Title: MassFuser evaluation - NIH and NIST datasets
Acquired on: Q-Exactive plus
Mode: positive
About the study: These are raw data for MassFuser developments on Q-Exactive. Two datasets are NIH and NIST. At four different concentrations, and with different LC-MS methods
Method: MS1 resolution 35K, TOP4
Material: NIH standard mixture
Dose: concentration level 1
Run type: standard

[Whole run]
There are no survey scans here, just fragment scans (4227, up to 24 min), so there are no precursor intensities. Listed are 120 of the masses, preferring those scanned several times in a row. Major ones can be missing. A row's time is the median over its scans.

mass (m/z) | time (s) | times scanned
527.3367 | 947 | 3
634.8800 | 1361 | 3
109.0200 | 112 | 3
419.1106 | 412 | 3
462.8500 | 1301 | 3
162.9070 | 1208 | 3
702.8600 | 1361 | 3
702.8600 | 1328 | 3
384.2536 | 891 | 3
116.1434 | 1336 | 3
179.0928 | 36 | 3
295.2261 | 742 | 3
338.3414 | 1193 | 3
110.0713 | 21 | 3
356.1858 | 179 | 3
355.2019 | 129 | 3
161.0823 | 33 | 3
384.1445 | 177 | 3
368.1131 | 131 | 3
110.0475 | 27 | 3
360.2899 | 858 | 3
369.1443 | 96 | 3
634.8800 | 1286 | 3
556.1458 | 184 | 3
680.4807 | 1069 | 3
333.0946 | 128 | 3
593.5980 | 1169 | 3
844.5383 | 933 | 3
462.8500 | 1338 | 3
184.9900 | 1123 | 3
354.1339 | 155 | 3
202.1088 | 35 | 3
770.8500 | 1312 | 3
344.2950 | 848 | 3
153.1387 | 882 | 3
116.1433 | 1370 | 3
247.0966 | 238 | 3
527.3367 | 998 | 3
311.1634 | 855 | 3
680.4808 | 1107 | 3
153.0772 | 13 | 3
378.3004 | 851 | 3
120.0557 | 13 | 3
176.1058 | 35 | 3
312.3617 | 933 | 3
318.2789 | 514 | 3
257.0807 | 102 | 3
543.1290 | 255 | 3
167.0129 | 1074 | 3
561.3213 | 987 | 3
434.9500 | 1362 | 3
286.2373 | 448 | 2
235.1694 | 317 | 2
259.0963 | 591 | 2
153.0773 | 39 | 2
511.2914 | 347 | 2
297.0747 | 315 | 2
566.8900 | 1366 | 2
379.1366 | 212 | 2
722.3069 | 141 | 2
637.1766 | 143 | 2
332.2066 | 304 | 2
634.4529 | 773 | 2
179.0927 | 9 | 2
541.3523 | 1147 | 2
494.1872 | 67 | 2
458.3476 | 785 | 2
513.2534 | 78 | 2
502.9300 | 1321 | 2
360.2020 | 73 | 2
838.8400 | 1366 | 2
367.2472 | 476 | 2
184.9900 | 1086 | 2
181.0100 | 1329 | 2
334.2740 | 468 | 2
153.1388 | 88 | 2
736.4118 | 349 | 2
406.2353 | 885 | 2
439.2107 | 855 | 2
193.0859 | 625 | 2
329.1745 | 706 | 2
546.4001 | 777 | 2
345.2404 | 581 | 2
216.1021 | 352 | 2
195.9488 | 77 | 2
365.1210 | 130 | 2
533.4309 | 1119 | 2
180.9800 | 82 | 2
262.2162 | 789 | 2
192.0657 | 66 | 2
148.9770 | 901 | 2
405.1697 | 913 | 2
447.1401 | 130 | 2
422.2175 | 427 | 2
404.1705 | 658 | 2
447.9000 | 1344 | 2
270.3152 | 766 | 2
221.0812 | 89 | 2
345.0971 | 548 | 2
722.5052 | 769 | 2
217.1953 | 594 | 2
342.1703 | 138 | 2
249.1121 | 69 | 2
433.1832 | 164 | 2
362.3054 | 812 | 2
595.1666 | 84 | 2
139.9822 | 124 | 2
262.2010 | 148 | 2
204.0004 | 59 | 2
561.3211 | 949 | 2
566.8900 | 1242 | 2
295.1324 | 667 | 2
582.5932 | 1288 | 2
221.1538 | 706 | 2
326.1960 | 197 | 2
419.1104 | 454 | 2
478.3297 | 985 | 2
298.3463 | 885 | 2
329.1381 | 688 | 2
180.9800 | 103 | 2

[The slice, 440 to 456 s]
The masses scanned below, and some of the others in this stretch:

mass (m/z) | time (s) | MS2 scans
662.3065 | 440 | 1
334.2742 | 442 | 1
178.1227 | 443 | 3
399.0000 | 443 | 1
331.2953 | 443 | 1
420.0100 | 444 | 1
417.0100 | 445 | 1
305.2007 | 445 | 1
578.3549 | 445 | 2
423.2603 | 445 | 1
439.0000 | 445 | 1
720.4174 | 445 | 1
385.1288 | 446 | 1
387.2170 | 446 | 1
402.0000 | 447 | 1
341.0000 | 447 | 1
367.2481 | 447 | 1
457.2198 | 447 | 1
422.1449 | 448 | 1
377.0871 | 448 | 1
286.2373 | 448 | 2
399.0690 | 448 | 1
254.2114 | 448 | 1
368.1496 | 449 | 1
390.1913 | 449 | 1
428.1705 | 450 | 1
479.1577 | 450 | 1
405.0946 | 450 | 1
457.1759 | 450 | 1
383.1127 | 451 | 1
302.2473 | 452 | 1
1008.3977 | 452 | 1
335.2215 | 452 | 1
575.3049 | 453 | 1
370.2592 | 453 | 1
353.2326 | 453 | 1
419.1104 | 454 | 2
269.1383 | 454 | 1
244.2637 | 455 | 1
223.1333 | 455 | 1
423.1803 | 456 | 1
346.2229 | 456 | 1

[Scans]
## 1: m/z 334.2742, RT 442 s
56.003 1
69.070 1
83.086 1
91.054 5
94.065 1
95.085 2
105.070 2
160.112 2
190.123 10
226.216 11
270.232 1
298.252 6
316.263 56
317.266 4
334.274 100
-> Fragment formulas: 316.263 C21H34NO+, 226.216 C14H28NO+. Ion formula C21H36NO2+; adduct and structure open. (p = 0.95)

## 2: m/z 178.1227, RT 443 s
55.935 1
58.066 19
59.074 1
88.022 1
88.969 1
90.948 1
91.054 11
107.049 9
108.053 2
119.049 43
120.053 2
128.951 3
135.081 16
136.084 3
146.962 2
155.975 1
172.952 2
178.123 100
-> Ion formula C11H16NO+; adduct and structure open. (p = 1.00).
Possible structures for C11H16NO [M]+ (probability):
  (3-formylphenyl)methyl-trimethylazanium, C[N+](C)(C)Cc1cccc(C=O)c1 (0.34)
  (2-formylphenyl)methyl-trimethylazanium, C[N+](C)(C)Cc1ccccc1C=O (0.27)
  trimethyl(phenacyl)azanium, C[N+](C)(C)CC(=O)c1ccccc1 (0.16)
  (4-formylphenyl)methyl-trimethylazanium, C[N+](C)(C)Cc1ccc(C=O)cc1 (0.04)
  none of these (0.19)

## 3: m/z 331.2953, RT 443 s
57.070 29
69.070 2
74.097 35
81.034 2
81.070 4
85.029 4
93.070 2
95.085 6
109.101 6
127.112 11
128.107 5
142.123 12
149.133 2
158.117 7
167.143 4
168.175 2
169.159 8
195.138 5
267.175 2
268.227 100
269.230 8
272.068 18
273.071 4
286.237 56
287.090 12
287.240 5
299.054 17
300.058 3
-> Mass differences fit C2H7N to 286.237. C18H39N2O3+; most likely C18H35NO3 as [M+NH4]+. No structure assigned. (p = 0.71)

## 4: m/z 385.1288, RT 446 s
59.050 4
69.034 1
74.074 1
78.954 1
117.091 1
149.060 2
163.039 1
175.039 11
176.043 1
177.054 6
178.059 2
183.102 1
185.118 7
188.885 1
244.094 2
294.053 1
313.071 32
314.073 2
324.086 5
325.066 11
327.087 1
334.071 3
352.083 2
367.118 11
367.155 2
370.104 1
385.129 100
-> Mass differences fit H2O to 367.118. Fragments: 367.118 C21H19O6+, 313.071 C17H13O6+. C21H21O7+; most likely C21H20O7 as [M+H]+. No structure assigned. (p = 0.84)

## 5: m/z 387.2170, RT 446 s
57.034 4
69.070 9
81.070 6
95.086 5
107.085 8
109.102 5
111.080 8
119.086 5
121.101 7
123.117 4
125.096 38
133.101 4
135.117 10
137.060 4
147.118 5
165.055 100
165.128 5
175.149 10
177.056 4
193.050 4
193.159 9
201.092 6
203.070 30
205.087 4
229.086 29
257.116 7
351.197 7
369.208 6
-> Fragment formulas: 165.055 C9H9O3+, 125.096 C8H13O+. Ion formula C23H31O5+; adduct and structure open. (p = 0.96)

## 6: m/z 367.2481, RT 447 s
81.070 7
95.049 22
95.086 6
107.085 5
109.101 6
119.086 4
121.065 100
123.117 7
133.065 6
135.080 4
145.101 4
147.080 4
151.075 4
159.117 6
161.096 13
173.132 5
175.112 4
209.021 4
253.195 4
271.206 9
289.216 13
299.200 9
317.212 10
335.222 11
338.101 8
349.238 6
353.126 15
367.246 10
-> Fragment formulas: 289.216 C19H29O2+, 161.096 C11H13O+, 121.065 C8H9O+, 95.049 C6H7O+. Tentative composition C21H35O5+. (p = 0.54)

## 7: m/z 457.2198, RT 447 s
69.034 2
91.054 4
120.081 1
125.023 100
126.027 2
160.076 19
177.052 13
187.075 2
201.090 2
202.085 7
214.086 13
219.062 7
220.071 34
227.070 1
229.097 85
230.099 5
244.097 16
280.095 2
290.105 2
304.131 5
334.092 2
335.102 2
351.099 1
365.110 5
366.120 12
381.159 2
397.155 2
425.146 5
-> Small ions: 125.023 C6H5O3+.

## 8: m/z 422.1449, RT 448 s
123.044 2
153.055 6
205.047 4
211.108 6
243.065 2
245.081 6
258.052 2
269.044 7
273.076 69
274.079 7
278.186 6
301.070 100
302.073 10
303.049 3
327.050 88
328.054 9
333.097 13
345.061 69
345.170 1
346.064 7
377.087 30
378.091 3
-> Fragment formulas: 327.050 C17H11O7+, 301.070 C16H13O6+. Ion formula C20H24NO9+; adduct and structure open. (p = 0.99)

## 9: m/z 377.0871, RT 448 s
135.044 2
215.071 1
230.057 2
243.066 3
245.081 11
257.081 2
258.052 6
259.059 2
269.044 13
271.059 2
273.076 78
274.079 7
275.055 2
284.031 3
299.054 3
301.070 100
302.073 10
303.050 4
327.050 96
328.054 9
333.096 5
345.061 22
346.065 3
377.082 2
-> Assigned ions: 345.061 C17H13O8+, 327.050 C17H11O7+, 301.070 C16H13O6+, 273.076 C15H13O5+, 269.044 C15H9O5+, 245.081 C14H13O4+. Ion formula C18H17O9+; adduct and structure open. (p = 0.99)

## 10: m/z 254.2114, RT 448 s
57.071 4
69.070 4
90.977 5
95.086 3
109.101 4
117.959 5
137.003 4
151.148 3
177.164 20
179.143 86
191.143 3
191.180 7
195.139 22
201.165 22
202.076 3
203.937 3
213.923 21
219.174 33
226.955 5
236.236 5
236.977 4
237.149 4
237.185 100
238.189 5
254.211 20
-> Fragments: 237.185 C15H25O2+, 219.174 C15H23O+, 195.139 C12H19O2+, 179.143 C12H19O+. Ion formula C15H28NO2+; adduct and structure open. (p = 1.00)

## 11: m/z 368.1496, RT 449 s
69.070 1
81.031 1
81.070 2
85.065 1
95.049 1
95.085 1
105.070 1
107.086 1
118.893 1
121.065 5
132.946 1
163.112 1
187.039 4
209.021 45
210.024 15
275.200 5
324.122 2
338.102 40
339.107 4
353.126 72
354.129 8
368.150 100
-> Fragment formulas: 338.102 C19H16NO5+, 187.039 C11H7O3+, 121.065 C8H9O+. Ion formula C21H22NO5+; adduct and structure open. (p = 0.99)

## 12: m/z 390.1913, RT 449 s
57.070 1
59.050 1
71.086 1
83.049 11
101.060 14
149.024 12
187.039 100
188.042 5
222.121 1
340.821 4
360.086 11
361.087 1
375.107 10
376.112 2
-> Assigned ions: 187.039 C11H7O3+, 101.060 C5H9O2+. C21H28NO6+; most likely C21H24O6 as [M+NH4]+. No structure assigned. (p = 0.98).
Possible structures for C21H24O6 [M+NH4]+ (probability):
  CC(C)=CCC(OC(=O)C=C(C)C)c1cc(O)c2c(O)ccc(O)c2c1O (0.27)
  none of these (0.73)

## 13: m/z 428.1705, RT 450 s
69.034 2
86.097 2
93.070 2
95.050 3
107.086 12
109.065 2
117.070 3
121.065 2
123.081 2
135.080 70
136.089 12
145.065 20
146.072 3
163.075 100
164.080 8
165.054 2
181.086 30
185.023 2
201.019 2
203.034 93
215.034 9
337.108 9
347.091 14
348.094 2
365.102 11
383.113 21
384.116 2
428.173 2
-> Peaks explained: 383.113 C21H19O7+, 203.034 C11H7O4+, 181.086 C10H13O3+, 163.075 C10H11O2+, 145.065 C10H9O+, 135.080 C9H11O+. Ion formula C23H26NO7+; adduct and structure open. (p = 0.99)

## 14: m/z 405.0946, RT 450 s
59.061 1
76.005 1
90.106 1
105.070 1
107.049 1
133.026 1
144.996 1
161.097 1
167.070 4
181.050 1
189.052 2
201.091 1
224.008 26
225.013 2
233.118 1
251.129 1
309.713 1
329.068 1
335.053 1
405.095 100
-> Fragments: 335.053 C17H12NaO6+, 189.052 C9H10NaO3+, 133.026 C6H6NaO2+. Formula C21H18O7, ion [M+Na]+. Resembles 9-[[3-methyl-3-[(4-methyl-5-oxo-2H-furan-2-yl)methyl]oxiran-2-yl]methoxy]furo[3,2-g]chromen-7-one (CC1=CC(CC2(C)OC2COc2c3occc3cc3ccc(=O)oc23)OC1=O) but not peak for peak; possibly an isomer.

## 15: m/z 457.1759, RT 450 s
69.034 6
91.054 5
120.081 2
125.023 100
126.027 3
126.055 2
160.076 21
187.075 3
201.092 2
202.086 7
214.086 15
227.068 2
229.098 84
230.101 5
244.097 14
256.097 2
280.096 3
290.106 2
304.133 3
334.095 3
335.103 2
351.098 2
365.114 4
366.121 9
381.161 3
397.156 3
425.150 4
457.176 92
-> Assigned product ions: 229.098 C13H13N2O2+, 125.023 C6H5O3+. C27H25N2O5+; most likely C27H24N2O5 as [M+H]+. No structure assigned. (p = 0.94). Likely class: Kavalactones.
Possible structures for C27H24N2O5 [M+H]+ (probability):
  Aspernigrin B, COc1cc(C(Cc2ccccc2)n2cc(C(N)=O)c(=O)cc2Cc2ccccc2)oc(=O)c1 (0.70)
  none of these (0.30)

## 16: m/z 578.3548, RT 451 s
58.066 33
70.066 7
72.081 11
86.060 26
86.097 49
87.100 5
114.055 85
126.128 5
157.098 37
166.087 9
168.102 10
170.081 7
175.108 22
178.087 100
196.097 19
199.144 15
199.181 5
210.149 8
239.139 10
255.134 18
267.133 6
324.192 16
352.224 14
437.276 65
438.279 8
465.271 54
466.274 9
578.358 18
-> Level 2: destruxin A | C29H47N5O7 | [M+H]+ | O=C1C(C(C)CC)NC(=O)C2CCCN2C(=O)C(CC=C)OC(=O)CCNC(=O)C(C)N(C)C(=O)C(C(C)C)N1C No standard was run, so an isomer is possible.

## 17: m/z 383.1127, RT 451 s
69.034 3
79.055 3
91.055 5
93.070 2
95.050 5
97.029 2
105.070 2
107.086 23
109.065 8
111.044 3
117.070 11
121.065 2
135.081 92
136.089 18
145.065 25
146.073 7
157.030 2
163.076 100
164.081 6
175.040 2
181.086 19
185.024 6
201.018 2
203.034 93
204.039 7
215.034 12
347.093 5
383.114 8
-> Comes out with scan 14, and together they fit one molecule, C21H18O7, as [M+Na]+ there and [M+H]+ here. Peaks explained: 203.034 C11H7O4+, 163.076 C10H11O2+, 145.065 C10H9O+, 135.081 C9H11O+. Neutral formula C21H18O7 ([M+H]+); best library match 9-[[3-methyl-3-[(4-methyl-5-oxo-2H-furan-2-yl)methyl]oxiran-2-yl]methoxy]furo[3,2-g]chromen-7-one, SMILES CC1=CC(CC2(C)OC2COc2c3occc3cc3ccc(=O)oc23)OC1=O. Class: Phenylpropanoids and polyketides / Coumarins and derivatives.

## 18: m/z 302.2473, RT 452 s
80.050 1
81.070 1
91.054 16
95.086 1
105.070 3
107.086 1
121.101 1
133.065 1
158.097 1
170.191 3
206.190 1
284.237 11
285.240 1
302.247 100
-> Assigned product ions: 284.237 C20H30N+, 170.191 C11H24N+, 91.054 C7H7+. Ion formula C20H32NO+; adduct and structure open. (p = 0.97)

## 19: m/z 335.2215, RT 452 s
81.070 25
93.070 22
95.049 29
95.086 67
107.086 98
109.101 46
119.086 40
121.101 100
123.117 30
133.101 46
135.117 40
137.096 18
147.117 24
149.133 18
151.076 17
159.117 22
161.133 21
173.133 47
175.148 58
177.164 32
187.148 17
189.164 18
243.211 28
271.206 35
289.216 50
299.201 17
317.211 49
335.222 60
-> Fragment formulas: 121.101 C9H13+, 107.086 C8H11+, 95.086 C7H11+. Ion formula C20H31O4+; adduct and structure open. (p = 1.00)

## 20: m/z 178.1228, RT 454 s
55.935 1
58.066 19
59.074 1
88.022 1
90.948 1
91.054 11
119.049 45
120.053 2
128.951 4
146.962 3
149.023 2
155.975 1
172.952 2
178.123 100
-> Peaks explained: 119.049 C8H7O+, 91.054 C7H7+, 58.066 C3H8N+. Ion formula C11H16NO+; adduct and structure open. (p = 1.00). Likely class: Benzene and substituted derivatives.
Possible structures for C11H16NO [M]+ (probability):
  (3-formylphenyl)methyl-trimethylazanium, C[N+](C)(C)Cc1cccc(C=O)c1 (0.34)
  (2-formylphenyl)methyl-trimethylazanium, C[N+](C)(C)Cc1ccccc1C=O (0.27)
  trimethyl(phenacyl)azanium, C[N+](C)(C)CC(=O)c1ccccc1 (0.16)
  (4-formylphenyl)methyl-trimethylazanium, C[N+](C)(C)Cc1ccc(C=O)cc1 (0.04)
  none of these (0.19)

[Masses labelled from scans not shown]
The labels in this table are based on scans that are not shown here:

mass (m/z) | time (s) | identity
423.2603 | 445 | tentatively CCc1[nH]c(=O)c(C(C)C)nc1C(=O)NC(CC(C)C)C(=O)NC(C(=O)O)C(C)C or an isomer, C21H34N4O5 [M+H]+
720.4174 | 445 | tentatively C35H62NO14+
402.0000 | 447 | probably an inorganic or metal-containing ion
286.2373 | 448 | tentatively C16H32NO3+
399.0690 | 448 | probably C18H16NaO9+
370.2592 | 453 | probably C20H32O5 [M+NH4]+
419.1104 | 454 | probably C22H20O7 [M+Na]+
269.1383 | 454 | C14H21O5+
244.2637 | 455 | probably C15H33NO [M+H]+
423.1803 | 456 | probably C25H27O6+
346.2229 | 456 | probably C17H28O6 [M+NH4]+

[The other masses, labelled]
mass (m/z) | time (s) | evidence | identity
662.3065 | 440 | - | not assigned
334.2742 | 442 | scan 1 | C21H36NO2+
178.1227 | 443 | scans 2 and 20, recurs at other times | C11H16NO+ (perhaps background, or a peak's tail)
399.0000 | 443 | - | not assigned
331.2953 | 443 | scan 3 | probably C18H35NO3 [M+NH4]+
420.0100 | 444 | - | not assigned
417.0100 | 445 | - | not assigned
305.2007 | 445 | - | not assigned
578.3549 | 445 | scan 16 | putatively destruxin A or an isomer, C29H47N5O7 [M+H]+
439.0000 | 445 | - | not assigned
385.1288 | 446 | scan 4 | probably C21H20O7 [M+H]+
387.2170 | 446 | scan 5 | C23H31O5+
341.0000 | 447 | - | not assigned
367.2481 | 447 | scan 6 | tentatively C21H35O5+
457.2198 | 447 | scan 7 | not assigned
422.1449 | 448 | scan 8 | C20H24NO9+
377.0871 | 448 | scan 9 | C18H17O9+
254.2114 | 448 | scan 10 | C15H28NO2+
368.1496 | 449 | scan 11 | C21H22NO5+
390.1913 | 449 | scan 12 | probably C21H24O6 [M+NH4]+
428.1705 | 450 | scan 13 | C23H26NO7+
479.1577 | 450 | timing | probably [M+Na]+ of the molecule that gives 457.1759 (C27H24N2O5)
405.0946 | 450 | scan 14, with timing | probably [M+Na]+ of the molecule that gives 383.1127 (C21H18O7)
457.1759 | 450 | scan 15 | probably C27H24N2O5 [M+H]+
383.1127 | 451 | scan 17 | putatively 9-[[3-methyl-3-[(4-methyl-5-oxo-2H-furan-2-yl)methyl]oxiran-2-yl]methoxy]furo[3,2-g]chromen-7-one, C21H18O7 [M+H]+
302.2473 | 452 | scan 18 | C20H32NO+
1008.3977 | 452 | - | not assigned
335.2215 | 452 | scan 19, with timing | probably [M+H-H2O]+ of the molecule that gives 370.2592 (C20H32O5)
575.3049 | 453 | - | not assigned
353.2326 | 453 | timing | probably [M+H]+ of the molecule that gives 370.2592 (C20H32O5)
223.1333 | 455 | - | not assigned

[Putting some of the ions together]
- At 450 s, 2 masses probably come from one molecule, C27H24N2O5: 457.1759 [M+H]+ and 479.1577 [M+Na]+.
- At 451 s, 2 masses probably come from one molecule, putatively 9-[[3-methyl-3-[(4-methyl-5-oxo-2H-furan-2-yl)methyl]oxiran-2-yl]methoxy]furo[3,2-g]chromen-7-one (C21H18O7): 383.1127 [M+H]+ and 405.0946 [M+Na]+.
- At 453 s, 3 masses probably come from one molecule, C20H32O5: 370.2592 [M+NH4]+, 353.2326 [M+H]+ and 335.2215 [M+H-H2O]+.